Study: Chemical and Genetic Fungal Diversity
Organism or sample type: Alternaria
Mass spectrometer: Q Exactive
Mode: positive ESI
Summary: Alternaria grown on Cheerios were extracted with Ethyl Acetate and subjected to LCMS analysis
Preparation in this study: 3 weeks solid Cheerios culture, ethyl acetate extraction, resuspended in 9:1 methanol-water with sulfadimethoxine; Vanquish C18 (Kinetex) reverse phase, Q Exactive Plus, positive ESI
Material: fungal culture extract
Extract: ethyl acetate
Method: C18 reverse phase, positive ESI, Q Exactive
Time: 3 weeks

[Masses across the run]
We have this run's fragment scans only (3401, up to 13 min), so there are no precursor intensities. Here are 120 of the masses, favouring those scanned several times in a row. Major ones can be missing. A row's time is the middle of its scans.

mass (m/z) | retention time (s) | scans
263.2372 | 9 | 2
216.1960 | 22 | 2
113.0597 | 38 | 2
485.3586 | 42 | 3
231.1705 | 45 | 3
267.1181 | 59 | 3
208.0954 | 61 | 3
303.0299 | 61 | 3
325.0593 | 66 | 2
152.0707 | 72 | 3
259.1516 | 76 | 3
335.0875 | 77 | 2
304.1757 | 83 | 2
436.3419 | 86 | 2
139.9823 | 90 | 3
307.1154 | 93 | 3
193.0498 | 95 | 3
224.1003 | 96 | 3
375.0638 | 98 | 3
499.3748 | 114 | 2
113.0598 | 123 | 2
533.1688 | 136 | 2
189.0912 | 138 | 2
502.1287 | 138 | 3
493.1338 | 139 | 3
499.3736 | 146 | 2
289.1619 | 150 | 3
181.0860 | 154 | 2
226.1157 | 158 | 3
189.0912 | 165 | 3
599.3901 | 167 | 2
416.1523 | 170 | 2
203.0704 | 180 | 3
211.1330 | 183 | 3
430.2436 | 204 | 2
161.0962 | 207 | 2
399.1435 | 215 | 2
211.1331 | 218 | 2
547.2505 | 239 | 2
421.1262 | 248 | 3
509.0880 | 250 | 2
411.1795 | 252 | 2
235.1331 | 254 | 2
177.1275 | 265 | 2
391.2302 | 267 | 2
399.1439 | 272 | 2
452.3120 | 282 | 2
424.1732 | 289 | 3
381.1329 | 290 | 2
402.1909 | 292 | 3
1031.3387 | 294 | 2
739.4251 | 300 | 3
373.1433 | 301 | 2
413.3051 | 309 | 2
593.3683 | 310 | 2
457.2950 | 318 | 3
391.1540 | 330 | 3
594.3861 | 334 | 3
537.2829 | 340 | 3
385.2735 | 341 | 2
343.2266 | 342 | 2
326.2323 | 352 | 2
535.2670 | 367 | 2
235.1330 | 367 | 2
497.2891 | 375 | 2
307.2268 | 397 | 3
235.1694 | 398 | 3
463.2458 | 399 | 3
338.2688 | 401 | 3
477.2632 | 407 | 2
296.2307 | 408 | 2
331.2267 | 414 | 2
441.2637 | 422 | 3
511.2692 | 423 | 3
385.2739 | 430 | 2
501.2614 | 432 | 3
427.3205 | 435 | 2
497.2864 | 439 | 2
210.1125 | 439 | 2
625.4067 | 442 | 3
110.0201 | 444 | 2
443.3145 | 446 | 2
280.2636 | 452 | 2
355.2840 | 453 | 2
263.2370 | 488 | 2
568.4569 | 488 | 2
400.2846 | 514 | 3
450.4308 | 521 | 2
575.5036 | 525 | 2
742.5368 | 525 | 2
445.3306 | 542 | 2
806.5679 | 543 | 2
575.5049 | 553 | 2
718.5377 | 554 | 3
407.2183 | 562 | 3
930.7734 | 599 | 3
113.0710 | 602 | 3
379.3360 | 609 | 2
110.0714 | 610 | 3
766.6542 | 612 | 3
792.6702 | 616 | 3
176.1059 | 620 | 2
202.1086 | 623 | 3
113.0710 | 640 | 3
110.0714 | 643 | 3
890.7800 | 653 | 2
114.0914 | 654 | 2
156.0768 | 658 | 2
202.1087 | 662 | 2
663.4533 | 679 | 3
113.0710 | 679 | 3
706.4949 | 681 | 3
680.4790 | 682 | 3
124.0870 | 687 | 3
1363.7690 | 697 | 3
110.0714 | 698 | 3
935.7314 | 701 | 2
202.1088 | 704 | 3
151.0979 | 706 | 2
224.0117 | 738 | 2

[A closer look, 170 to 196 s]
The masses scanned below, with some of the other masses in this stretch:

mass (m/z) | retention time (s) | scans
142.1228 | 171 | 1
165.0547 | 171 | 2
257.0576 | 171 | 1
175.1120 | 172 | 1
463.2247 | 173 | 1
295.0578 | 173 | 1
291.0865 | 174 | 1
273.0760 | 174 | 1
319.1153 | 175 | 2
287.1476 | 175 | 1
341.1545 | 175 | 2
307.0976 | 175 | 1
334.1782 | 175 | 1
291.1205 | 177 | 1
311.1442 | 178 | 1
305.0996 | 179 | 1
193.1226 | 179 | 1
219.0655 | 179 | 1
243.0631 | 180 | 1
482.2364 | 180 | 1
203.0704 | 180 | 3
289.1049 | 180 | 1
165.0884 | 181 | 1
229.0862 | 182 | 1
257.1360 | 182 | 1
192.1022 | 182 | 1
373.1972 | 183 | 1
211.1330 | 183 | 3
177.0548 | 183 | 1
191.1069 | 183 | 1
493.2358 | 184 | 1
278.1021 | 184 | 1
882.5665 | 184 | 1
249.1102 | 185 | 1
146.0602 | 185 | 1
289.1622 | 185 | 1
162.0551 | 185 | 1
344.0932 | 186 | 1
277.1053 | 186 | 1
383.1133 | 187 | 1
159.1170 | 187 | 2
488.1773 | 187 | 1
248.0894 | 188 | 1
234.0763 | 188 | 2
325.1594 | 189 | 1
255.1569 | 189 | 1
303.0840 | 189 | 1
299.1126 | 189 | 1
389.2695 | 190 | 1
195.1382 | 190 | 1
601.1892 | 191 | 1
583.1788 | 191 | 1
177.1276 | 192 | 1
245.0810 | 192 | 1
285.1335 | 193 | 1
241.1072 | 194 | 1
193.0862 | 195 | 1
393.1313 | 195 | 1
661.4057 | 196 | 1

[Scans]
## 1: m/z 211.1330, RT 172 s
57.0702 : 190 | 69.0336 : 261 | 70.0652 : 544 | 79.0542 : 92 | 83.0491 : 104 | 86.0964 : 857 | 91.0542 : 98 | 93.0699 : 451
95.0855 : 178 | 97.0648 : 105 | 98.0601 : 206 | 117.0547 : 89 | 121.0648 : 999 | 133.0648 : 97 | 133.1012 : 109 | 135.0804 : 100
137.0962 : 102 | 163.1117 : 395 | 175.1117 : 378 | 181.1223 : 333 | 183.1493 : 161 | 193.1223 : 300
Precursor loses H2O to 193.1223, CH2O to 181.1223, 2 H2O to 175.1117. Low-mass fragments fit 163.1117 C11H15O+, 121.0648 C8H9O+, 93.0699 C7H9+, 86.0964 C5H12N+, 69.0336 C4H5O+. Commonly read as 86.0964 (leucine or isoleucine immonium), though other structures fit.

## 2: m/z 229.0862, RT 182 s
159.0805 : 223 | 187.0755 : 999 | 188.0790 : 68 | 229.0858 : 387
Ion formula C14H13O3+; adduct and structure open. Estimated probability 1.00.

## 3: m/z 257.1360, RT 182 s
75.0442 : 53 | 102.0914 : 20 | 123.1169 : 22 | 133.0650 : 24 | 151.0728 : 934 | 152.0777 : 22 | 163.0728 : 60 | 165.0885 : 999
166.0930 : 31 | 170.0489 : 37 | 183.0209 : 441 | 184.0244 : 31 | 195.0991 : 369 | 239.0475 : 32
Best ion formula, uncertain: C9H17N6O3+. Estimated probability 0.64.
Ranked candidates for C9H16N6O3 [M+H]+:
- COCNc1nc(NCC=O)nc(NCOC)n1 (11%)
- N-[4,6-bis(methoxymethylamino)-1,3,5-triazin-2-yl]acetamide, COCNc1nc(NCOC)nc(NC(C)=O)n1 (5%)
- not listed (84%)

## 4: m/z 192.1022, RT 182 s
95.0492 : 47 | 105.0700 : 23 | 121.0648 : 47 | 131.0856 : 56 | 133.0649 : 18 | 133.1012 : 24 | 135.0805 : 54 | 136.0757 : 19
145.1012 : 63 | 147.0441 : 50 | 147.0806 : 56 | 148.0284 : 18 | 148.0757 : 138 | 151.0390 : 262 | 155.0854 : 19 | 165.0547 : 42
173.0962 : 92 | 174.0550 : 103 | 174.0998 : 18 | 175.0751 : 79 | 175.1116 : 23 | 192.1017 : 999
Precursor loses NH3 to 175.0751, CH3NO to 147.0806, C2H7N to 147.0441. Best ion formula, uncertain: C11H14NO2+.

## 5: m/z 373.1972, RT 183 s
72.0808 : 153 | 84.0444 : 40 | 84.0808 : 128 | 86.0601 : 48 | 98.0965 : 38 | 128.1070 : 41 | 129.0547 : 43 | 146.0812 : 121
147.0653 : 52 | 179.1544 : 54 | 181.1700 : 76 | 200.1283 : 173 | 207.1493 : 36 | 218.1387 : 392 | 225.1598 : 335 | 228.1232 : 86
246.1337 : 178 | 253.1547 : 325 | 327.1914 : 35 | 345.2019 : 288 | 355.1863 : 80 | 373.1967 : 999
C17H29N2O7+; most likely C17H28N2O7 as [M+H]+. No structure assigned. Estimated probability 0.85.

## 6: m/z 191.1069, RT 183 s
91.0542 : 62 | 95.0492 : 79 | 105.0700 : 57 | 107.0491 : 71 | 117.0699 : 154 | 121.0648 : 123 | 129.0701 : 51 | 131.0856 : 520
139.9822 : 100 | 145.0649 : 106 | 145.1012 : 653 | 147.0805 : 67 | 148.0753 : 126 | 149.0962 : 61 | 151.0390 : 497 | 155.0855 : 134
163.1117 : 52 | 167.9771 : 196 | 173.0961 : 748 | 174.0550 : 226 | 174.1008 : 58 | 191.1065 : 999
Precursor loses H2O to 173.0961, 2 H2O to 155.0855, CH2O2 to 145.1012, C2H4O2 to 131.0856. Ion formula C12H15O2+; adduct and structure open. A better scan would help confirm this. Estimated probability 0.96.

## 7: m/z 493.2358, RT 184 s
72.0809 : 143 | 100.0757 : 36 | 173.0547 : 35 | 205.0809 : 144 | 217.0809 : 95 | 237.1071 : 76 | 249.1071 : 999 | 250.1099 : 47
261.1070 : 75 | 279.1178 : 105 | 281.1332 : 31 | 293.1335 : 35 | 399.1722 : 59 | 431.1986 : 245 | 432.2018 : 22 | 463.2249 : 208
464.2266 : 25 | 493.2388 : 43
Precursor loses CH2O to 463.2249. Low-mass fragments fit 72.0809 C4H10N+.

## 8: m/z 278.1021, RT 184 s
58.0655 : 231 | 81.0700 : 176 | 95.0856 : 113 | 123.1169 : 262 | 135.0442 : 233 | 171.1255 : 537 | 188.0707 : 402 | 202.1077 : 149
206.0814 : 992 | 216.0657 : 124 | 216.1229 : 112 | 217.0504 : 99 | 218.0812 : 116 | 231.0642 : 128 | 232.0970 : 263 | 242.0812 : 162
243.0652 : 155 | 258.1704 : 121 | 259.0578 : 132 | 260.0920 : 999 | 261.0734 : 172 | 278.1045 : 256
Ion formula C14H16NO5+; adduct and structure open. Estimated probability 0.99.

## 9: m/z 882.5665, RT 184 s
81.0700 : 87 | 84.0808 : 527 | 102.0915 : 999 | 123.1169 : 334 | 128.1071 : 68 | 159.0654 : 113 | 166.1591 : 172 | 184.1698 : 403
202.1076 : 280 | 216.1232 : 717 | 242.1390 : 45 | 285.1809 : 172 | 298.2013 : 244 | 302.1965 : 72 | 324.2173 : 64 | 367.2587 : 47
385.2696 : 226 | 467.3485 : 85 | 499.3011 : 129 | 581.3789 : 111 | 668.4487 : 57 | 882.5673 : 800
Low-mass fragments fit 166.1591 C11H20N+, 159.0654 C7H11O4+, 123.1169 C9H15+, 102.0915 C5H12NO+, 84.0808 C5H10N+. Commonly read as 84.0808 (lysine or pipecolate immonium), though other structures fit.

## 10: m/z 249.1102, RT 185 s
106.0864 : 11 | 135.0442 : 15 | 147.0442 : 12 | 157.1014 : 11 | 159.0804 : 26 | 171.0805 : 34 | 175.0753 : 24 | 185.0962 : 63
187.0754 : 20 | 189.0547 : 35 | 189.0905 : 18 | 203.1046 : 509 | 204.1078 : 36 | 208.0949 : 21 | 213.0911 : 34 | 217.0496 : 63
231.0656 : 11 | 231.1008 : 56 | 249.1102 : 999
Precursor loses H2O to 231.1008, CH2O2 to 203.1046. C12H18NaO4+; most likely C12H18O4 as [M+Na]+. No structure assigned. This ion alone may not settle the call. Estimated probability 0.90.

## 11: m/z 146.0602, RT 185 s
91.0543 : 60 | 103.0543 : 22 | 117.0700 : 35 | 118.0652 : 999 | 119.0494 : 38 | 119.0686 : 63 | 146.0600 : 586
Ion formula C9H8NO+; adduct and structure open. Estimated probability 1.00.

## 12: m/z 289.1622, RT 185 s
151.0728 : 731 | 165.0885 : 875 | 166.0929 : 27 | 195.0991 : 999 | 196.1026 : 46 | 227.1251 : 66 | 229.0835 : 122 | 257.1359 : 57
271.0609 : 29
[M+H]+ of C10H20N6O4; best candidate, uncertain: COCN(CO)c1nc(N)nc(N(COC)COC)n1. Estimated probability 0.50. Class: Organooxygen compounds.
Ranked candidates for C10H20N6O4 [M+H]+:
- COCN(CO)c1nc(N)nc(N(COC)COC)n1 (50%)
- COCNc1nc(NCOC)nc(N(CO)COC)n1 (13%)
- not listed (37%)

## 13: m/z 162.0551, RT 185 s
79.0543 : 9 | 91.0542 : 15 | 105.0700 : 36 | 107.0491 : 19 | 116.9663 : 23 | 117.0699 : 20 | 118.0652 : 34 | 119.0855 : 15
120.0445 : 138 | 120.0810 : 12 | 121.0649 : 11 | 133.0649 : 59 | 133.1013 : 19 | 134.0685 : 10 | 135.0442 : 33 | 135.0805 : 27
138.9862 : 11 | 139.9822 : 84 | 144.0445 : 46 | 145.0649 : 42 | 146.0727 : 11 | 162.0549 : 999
Precursor loses H2O to 144.0445, HCN to 135.0442, C2H2O to 120.0445, CO2 to 118.0652. C9H8NO2+; most likely C9H7NO2 as [M+H]+. No structure assigned.

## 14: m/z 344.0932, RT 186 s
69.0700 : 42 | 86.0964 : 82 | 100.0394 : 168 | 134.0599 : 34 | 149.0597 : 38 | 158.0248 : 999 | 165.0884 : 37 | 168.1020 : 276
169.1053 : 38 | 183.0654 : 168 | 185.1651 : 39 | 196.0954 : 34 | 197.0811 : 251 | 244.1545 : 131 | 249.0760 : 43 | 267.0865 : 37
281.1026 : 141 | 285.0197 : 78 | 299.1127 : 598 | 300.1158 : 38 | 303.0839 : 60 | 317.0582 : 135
Low-mass fragments fit 168.1020 C9H14NO2+, 100.0394 C4H6NO2+, 86.0964 C5H12N+.

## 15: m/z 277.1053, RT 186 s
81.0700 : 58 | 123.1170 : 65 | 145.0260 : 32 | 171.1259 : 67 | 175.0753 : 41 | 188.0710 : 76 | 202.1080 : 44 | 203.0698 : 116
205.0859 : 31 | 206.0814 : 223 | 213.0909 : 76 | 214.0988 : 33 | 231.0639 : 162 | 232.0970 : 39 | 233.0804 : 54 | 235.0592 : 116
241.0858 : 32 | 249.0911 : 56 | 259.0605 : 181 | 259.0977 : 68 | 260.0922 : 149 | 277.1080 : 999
Precursor loses C3H6 to 235.0592, C2H6O to 231.0639. Best ion formula, uncertain: C15H17O5+.

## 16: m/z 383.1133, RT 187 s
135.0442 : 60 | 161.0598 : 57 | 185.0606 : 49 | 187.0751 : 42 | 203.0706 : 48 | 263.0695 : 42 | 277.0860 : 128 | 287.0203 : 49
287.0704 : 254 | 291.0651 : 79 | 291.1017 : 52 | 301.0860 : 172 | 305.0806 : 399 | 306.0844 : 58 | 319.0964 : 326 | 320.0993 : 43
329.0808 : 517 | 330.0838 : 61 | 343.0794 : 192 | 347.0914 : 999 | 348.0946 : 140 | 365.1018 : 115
Precursor loses H2O to 365.1018, 2 H2O to 347.0914, 3 H2O to 329.0808, CH2O2 + H2O to 319.0964. Best ion formula, uncertain: C21H19O7+. Estimated probability 0.61.

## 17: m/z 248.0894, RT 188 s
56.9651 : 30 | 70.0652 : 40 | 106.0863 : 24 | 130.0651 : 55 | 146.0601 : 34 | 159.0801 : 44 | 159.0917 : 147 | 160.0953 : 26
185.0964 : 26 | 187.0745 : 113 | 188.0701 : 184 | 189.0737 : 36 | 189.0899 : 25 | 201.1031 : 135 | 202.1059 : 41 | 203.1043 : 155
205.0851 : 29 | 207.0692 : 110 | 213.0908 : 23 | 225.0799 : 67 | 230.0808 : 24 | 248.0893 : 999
Ion formula C11H15NNaO4+; adduct and structure open. This ion alone may not settle the call.

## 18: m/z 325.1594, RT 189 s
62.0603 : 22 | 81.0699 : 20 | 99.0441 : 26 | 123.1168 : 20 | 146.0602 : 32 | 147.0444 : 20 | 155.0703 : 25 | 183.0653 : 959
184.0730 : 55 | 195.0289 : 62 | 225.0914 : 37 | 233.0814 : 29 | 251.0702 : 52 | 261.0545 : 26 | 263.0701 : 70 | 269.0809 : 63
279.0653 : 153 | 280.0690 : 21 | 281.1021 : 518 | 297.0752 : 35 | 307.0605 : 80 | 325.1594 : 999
[M+Na]+ of C11H22N6O4; a weak lead is COCN(COC)c1nc(N)nc(N(COC)COC)n1 or something close to it. This ion alone may not settle the call. Estimated probability 0.69.

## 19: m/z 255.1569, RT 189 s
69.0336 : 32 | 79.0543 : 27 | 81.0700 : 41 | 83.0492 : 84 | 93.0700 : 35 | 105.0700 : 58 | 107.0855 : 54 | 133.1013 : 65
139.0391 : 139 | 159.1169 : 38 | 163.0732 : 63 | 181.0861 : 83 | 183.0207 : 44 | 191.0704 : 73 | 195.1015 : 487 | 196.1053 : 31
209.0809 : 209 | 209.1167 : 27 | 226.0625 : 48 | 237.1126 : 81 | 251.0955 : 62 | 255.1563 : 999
Unknown.

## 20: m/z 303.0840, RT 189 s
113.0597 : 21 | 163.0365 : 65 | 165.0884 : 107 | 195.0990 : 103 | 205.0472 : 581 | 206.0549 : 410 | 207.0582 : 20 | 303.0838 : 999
C14H16NaO6+; most likely C14H16O6 as [M+Na]+. No structure assigned. Estimated probability 0.99.
Ranked candidates for C14H16O6 [M+Na]+:
- COc1cc(C(C)(O)C2OC(=O)C=C2C)oc(=O)c1C (in silico) (14%)
- COC1=CC(=O)OC2(C)C1C1C(OC)=CC(=O)OC12C (4%)
- not listed (82%)

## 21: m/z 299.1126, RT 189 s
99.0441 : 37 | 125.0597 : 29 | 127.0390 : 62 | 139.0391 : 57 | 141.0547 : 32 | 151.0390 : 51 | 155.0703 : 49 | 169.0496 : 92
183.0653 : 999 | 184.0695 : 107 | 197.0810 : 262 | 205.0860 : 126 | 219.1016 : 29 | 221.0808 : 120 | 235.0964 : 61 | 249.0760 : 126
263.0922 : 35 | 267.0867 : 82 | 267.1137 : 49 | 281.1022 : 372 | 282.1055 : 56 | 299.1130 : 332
Ion formula C14H19O7+; adduct and structure open. Estimated probability 1.00.

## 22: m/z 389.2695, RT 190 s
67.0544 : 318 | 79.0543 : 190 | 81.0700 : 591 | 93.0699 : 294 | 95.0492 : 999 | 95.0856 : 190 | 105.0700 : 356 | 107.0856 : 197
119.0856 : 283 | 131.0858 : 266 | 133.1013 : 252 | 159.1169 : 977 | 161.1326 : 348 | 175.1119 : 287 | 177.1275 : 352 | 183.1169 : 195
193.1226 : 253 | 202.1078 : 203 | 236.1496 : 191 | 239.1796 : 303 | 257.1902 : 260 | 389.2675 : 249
Best ion formula, uncertain: C24H37O4+. Estimated probability 0.86.

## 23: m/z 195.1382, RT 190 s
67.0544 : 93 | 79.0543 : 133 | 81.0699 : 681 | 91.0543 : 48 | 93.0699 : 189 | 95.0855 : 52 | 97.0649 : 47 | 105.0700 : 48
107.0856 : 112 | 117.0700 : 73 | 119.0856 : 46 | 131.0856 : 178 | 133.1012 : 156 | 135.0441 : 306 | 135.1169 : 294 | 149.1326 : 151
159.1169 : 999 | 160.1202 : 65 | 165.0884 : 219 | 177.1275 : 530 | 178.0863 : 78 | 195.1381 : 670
Ion formula C12H19O2+; adduct and structure open. Estimated probability 1.00.

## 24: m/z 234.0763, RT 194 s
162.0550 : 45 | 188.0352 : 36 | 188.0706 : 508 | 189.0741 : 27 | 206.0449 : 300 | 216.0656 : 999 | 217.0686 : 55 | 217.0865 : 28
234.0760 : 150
C12H12NO4+; most likely C12H11NO4 as [M+H]+. No structure assigned. Estimated probability 0.97.

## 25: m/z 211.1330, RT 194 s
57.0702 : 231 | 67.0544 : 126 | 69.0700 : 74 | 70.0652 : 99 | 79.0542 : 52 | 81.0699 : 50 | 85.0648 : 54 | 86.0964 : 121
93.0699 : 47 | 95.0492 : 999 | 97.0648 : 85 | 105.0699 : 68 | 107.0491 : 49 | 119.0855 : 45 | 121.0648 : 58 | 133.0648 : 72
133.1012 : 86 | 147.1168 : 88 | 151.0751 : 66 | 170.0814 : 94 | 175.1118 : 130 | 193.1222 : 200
Level 4: C12H19O3+.

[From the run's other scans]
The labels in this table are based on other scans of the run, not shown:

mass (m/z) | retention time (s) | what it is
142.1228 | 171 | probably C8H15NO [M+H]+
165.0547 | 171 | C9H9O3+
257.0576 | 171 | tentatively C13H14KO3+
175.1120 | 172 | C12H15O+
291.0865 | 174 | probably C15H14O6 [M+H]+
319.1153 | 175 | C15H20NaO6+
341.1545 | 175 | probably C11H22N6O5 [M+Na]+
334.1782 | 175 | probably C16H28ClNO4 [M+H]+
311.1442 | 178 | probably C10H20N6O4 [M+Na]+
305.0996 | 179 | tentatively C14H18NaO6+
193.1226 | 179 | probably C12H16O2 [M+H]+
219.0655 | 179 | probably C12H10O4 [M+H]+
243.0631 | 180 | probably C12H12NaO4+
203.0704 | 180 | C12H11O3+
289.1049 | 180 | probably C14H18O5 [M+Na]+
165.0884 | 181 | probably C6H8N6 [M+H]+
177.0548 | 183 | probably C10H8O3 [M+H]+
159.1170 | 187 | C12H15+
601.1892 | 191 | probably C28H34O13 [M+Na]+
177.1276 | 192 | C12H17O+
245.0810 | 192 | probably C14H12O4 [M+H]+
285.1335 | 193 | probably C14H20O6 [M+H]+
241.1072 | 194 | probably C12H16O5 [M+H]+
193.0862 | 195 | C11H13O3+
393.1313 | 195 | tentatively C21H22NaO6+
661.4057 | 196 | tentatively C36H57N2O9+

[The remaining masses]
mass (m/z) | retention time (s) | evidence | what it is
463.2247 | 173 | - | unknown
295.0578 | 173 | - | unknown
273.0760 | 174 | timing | probably [M+H-H2O]+ of the molecule that gives 291.0865 (C15H14O6)
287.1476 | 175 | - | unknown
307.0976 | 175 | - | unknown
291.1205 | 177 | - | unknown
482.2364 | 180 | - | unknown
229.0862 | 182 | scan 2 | C14H13O3+
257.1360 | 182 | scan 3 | tentatively C9H17N6O3+
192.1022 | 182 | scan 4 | tentatively C11H14NO2+
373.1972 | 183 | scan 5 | probably C17H28N2O7 [M+H]+
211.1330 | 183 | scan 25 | C12H19O3+
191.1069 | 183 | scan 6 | probably C12H15O2+
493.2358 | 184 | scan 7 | unknown
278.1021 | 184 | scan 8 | C14H16NO5+
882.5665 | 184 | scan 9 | unknown
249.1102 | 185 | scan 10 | probably C12H18O4 [M+Na]+
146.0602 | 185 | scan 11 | C9H8NO+
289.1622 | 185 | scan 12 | tentatively COCN(CO)c1nc(N)nc(N(COC)COC)n1, C10H20N6O4 [M+H]+, usually a lab contaminant
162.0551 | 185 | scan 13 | probably C9H7NO2 [M+H]+
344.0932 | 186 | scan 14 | unknown
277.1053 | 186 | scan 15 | tentatively C15H17O5+
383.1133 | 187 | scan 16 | tentatively C21H19O7+
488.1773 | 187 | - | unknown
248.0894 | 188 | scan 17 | probably C11H15NNaO4+
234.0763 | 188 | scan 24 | probably C12H11NO4 [M+H]+
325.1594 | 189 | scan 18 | tentatively COCN(COC)c1nc(N)nc(N(COC)COC)n1 or an isomer, C11H22N6O4 [M+Na]+, usually a lab contaminant
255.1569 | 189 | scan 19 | unknown
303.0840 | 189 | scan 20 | probably C14H16O6 [M+Na]+
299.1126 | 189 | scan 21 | C14H19O7+
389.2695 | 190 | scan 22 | tentatively C24H37O4+
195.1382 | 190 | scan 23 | C12H19O2+
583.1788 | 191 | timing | probably [2M+Na]+ of the molecule that gives 303.0840 (C14H16O6)

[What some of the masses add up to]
- At 174 s, 2 masses probably come from one molecule, C15H14O6: 291.0865 [M+H]+ and 273.0760 [M+H-H2O]+.
- At 189 s, 2 masses probably come from one molecule, C14H16O6: 303.0840 [M+Na]+ and 583.1788 [2M+Na]+.